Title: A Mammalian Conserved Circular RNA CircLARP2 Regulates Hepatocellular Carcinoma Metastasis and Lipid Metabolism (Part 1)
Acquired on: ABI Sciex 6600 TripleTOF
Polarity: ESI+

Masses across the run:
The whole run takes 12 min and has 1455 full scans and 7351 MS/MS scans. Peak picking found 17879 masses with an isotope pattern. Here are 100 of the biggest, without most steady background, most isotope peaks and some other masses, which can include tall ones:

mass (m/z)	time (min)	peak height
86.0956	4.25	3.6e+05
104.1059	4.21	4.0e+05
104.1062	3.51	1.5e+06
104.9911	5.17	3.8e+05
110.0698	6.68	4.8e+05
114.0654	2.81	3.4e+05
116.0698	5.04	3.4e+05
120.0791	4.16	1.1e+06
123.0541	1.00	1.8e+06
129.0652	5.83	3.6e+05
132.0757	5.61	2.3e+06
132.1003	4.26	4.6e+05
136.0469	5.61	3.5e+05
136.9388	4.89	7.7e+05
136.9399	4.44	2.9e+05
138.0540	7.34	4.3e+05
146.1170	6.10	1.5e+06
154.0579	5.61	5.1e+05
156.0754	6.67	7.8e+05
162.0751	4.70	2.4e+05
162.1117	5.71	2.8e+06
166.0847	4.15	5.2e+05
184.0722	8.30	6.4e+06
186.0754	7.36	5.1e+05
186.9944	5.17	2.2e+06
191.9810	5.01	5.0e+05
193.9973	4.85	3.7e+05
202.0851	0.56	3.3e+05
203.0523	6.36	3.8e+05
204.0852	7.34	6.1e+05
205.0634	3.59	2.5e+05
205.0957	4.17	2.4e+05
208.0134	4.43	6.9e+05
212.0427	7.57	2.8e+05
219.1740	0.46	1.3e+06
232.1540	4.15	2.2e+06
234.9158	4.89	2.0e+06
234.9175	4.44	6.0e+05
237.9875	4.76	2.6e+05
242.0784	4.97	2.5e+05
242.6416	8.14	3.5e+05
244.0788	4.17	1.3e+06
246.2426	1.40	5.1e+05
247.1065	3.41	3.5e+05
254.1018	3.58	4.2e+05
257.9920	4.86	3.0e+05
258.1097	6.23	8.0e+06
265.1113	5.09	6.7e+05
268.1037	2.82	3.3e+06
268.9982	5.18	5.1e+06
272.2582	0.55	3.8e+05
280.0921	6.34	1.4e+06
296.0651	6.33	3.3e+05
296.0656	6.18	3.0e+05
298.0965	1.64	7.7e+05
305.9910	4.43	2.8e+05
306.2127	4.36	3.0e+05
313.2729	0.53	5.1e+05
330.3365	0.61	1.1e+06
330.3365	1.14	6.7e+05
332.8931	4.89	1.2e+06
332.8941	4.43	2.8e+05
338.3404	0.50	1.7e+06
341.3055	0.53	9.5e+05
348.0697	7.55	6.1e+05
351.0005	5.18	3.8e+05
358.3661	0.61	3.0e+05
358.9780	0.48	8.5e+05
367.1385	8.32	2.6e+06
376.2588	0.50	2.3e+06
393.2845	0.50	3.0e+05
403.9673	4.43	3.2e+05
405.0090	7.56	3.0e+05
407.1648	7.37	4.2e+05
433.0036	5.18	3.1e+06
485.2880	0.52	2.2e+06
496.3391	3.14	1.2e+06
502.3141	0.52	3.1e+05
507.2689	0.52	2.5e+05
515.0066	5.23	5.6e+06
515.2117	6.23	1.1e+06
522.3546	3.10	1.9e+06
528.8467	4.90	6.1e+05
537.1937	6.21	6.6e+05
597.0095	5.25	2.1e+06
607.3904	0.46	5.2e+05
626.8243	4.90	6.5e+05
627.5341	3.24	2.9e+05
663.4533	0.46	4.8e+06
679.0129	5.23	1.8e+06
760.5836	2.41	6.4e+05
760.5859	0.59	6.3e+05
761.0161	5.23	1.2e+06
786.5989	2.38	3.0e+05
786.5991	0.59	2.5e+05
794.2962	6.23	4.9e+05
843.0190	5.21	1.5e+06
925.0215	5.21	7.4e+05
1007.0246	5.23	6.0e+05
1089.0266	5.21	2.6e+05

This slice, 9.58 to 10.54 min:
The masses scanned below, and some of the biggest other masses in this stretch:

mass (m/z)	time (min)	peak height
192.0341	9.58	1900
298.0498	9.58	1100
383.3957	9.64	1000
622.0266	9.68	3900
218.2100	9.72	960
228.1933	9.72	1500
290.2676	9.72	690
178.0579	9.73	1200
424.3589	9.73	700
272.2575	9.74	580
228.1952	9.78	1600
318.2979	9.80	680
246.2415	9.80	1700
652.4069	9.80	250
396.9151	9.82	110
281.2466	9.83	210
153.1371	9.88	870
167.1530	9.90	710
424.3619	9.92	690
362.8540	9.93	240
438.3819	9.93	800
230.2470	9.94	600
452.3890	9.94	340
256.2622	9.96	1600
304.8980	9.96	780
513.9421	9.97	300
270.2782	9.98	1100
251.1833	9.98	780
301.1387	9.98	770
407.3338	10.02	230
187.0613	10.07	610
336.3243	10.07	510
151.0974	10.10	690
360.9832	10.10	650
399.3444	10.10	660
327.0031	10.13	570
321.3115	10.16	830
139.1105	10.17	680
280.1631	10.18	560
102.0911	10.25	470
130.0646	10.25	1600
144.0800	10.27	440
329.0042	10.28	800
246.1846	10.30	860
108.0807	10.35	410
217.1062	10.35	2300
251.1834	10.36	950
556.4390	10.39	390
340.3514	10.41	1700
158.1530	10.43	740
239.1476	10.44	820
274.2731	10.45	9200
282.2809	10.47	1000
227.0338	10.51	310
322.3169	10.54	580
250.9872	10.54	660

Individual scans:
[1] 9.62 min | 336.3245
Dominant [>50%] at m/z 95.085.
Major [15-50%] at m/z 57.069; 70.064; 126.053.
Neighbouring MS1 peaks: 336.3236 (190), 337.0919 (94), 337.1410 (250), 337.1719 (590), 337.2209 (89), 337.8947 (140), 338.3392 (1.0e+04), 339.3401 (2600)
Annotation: Ion formula probably C22H42NO+. (p = 0.82) The spectrum may be mixed.
Annotated peaks:
  m/z 95.085 C7H11+
  m/z 70.064 C4H8N+
  m/z 57.069 C4H9+

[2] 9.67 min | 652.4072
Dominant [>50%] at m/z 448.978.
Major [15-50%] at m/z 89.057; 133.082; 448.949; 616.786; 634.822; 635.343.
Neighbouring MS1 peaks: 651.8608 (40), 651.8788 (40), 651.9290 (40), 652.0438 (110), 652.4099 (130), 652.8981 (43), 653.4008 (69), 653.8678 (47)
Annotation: Ion formula probably C28H62NO15+. This scan alone may not settle the call. Much of the strong signal is not assigned to this ion. The spectrum may be mixed.

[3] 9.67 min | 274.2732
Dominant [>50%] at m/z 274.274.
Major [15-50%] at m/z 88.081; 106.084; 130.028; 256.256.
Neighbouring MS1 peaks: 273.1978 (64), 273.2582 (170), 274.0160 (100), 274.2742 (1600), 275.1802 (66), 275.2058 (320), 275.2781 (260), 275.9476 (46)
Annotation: Composition C16H36NO2+; not identified further. This scan alone may not settle the call.

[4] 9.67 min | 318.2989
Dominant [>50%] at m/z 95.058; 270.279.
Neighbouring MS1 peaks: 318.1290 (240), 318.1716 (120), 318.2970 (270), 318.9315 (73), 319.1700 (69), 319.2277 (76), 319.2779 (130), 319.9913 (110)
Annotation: Ion formula probably C18H40NO3+. This scan alone may not settle the call. (p = 0.75) The spectrum may be mixed.
Annotated peaks:
  m/z 270.279 C17H36NO+ (loss of CH4O2)

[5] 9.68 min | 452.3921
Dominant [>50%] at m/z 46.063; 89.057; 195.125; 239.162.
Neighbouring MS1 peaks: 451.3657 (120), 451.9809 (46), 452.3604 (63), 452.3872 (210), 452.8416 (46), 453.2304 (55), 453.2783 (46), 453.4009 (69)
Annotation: Composition C24H54NO6+; not identified further. This scan alone may not settle the call.

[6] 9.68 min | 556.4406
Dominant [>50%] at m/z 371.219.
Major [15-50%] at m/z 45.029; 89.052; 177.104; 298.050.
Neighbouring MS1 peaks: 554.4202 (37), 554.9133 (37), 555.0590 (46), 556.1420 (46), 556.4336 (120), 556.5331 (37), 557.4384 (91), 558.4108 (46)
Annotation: Composition C28H62NO9+; not identified further. This scan alone may not settle the call. Much of the strong signal is not assigned to this ion.

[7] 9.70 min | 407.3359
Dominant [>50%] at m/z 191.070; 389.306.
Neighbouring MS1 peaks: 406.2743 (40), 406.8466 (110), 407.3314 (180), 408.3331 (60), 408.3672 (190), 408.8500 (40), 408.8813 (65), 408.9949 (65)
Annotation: Ion formula probably C22H47O6+. Another ion of the same compound would help confirm this.

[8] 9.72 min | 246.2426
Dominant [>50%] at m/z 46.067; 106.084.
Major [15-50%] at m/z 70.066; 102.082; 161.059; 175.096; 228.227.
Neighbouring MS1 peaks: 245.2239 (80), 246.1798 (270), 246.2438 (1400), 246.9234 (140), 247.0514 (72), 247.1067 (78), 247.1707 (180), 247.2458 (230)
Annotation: Composition C14H32NO2+; not identified further. Much of the strong signal is not assigned to this ion.

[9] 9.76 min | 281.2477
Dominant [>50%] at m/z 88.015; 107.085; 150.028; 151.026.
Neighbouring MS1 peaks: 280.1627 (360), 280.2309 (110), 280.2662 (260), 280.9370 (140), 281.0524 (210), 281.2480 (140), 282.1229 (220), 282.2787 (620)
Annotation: Ion formula probably C18H33O2+. Much of the strong signal is not assigned to this ion. The spectrum may be mixed.

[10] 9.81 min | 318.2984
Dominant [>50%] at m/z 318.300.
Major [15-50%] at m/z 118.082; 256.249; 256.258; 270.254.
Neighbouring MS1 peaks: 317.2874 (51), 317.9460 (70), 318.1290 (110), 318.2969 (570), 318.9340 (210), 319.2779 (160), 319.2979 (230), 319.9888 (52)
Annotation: Ion formula probably C18H40NO3+. This scan alone may not settle the call. The spectrum may be mixed.

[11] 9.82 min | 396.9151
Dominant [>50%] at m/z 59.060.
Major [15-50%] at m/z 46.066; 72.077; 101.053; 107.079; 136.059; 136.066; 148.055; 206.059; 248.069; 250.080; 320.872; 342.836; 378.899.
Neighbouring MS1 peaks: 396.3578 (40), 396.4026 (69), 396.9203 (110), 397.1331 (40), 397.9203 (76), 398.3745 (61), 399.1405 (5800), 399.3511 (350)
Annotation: By mass alone: 59.060 C2H7N2+, 46.066 C2H8N+. Formula: undetermined. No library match.

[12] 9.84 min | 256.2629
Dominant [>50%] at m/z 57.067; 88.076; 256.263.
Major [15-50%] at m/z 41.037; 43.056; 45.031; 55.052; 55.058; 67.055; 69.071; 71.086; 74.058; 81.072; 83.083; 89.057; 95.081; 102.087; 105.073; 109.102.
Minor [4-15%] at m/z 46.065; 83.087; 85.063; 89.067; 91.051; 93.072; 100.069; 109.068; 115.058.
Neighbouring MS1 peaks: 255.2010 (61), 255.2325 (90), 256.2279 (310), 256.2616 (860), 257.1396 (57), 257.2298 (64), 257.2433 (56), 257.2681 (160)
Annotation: Composition C16H34NO+; not identified further. Much of the strong signal is not assigned to this ion.

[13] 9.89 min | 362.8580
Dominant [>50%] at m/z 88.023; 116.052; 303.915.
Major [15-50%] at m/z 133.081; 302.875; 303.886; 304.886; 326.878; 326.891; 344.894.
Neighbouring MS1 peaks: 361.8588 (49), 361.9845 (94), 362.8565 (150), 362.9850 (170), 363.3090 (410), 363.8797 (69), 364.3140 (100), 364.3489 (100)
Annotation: Likely inorganic or metal-containing ion. (p = 0.65) The spectrum may be mixed.

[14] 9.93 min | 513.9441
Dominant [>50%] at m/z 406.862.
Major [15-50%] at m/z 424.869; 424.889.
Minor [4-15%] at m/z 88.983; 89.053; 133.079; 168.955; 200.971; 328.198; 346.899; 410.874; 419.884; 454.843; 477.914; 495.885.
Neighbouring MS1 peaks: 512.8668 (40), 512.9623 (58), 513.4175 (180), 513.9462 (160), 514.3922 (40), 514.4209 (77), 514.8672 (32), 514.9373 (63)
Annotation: Likely inorganic or metal-containing ion. (p = 0.65) The spectrum may be mixed.

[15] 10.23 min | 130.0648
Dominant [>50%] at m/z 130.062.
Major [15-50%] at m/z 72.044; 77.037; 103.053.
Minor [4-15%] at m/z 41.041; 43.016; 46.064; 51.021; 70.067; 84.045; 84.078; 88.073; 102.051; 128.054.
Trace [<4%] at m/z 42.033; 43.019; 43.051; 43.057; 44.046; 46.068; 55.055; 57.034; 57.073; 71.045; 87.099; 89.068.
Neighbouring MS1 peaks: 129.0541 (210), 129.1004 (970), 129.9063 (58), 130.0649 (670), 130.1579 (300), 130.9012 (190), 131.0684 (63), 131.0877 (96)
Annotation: Neutral losses: HCN to 103.053. By mass alone: 57.034 C3H5O+, 55.055 C4H7+. Formula: undetermined. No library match.

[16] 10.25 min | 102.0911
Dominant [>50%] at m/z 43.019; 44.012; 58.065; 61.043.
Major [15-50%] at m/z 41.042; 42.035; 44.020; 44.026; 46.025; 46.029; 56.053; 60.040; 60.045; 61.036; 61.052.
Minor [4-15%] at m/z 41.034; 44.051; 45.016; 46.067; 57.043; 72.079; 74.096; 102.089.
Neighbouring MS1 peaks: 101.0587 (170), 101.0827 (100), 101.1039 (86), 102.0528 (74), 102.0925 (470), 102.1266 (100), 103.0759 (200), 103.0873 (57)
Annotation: Composition C5H12NO+; not identified further. (p = 0.90).
Annotated peaks:
  m/z 74.096 C4H12N+ (loss of CO)
  m/z 72.079 C4H10N+ (loss of CH2O)
  m/z 60.045 C2H6NO+ (loss of C3H6)
  m/z 58.065 C3H8N+ (loss of C2H4O)
  m/z 46.029 CH4NO+ (loss of C4H8)
  m/z 44.012 CH2NO+ (loss of C4H10)
  m/z 43.019 C2H3O+ (loss of C3H9N)
  m/z 42.035 C2H4N+ (loss of C3H8O)

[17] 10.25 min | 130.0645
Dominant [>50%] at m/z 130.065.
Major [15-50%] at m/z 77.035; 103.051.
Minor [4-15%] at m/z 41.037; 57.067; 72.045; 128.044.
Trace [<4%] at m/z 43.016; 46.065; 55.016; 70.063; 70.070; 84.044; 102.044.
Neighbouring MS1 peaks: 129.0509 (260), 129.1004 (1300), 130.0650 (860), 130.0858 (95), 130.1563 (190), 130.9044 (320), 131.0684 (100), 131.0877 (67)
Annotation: Composition C9H8N+; not identified further. This scan alone may not settle the call.

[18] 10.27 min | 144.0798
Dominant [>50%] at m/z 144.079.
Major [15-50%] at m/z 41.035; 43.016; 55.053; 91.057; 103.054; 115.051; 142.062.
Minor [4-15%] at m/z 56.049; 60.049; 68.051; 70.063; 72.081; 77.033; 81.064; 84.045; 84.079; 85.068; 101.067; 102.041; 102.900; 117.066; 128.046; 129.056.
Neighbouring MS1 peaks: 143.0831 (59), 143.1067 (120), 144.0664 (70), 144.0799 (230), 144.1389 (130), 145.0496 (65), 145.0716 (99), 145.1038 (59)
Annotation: Ion formula probably C10H10N+. This scan alone may not settle the call. Much of the strong signal is not assigned to this ion. The spectrum may be mixed.

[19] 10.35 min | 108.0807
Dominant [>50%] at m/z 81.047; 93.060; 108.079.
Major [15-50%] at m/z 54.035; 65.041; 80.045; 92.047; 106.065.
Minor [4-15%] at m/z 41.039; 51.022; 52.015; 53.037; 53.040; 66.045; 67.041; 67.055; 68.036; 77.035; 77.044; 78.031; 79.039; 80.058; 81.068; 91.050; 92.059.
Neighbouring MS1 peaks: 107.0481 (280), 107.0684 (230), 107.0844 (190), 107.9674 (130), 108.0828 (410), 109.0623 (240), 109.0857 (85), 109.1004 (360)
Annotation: By mass alone: 67.055 C5H7+, 54.035 C3H4N+, 41.039 C3H5+. Formula: undetermined. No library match.

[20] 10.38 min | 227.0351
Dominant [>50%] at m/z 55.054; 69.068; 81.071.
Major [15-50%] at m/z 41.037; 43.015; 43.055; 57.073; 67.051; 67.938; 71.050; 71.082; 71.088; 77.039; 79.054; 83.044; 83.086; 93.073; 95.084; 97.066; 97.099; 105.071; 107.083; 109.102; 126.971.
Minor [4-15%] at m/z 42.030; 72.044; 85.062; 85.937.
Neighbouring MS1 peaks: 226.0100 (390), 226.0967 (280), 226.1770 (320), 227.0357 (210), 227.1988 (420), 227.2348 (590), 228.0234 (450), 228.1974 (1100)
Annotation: By mass alone: 71.050 C4H7O+, 55.054 C4H7+, 43.055 C3H7+, 41.037 C3H5+. Formula: undetermined. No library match. The spectrum may be mixed.

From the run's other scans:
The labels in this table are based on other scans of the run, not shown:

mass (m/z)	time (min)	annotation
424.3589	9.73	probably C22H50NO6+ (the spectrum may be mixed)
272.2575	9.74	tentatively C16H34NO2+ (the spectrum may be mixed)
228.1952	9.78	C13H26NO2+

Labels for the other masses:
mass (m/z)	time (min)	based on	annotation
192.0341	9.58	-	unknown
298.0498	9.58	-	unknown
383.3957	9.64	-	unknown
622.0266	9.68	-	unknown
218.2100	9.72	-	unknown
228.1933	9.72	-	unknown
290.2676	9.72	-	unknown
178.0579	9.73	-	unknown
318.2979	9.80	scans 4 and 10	tentatively C18H40NO3+ (the spectrum may be mixed)
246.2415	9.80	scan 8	probably C14H32NO2+ (the spectrum may be mixed)
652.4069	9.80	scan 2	tentatively C28H62NO15+ (the spectrum may be mixed)
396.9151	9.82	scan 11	unknown
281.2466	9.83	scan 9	tentatively C18H33O2+ (the spectrum may be mixed)
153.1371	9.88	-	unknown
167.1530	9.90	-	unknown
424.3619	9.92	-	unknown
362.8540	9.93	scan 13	probably an inorganic or metal-containing ion
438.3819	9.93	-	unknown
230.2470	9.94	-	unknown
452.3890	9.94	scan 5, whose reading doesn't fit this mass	unknown
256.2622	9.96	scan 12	probably C16H34NO+ (the spectrum may be mixed)
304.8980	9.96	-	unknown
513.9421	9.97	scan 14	probably an inorganic or metal-containing ion
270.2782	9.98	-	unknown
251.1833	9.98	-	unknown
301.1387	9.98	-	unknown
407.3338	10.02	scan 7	tentatively C22H47O6+
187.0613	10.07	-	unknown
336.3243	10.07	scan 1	tentatively C22H42NO+ (the spectrum may be mixed)
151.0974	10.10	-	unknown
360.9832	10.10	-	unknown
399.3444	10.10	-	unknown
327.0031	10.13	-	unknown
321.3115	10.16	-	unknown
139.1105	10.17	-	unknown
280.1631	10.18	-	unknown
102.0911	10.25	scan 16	C5H12NO+
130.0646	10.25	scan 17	probably C9H8N+
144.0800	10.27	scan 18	tentatively C10H10N+ (the spectrum may be mixed)
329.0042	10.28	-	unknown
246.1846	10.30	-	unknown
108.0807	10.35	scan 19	unknown
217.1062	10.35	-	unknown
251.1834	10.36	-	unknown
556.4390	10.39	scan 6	probably C28H62NO9+ (the spectrum may be mixed)
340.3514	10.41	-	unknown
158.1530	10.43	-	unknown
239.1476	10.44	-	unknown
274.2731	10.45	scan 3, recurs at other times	probably C16H36NO2+ (perhaps background, or a peak's tail)
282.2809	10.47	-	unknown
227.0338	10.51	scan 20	unknown
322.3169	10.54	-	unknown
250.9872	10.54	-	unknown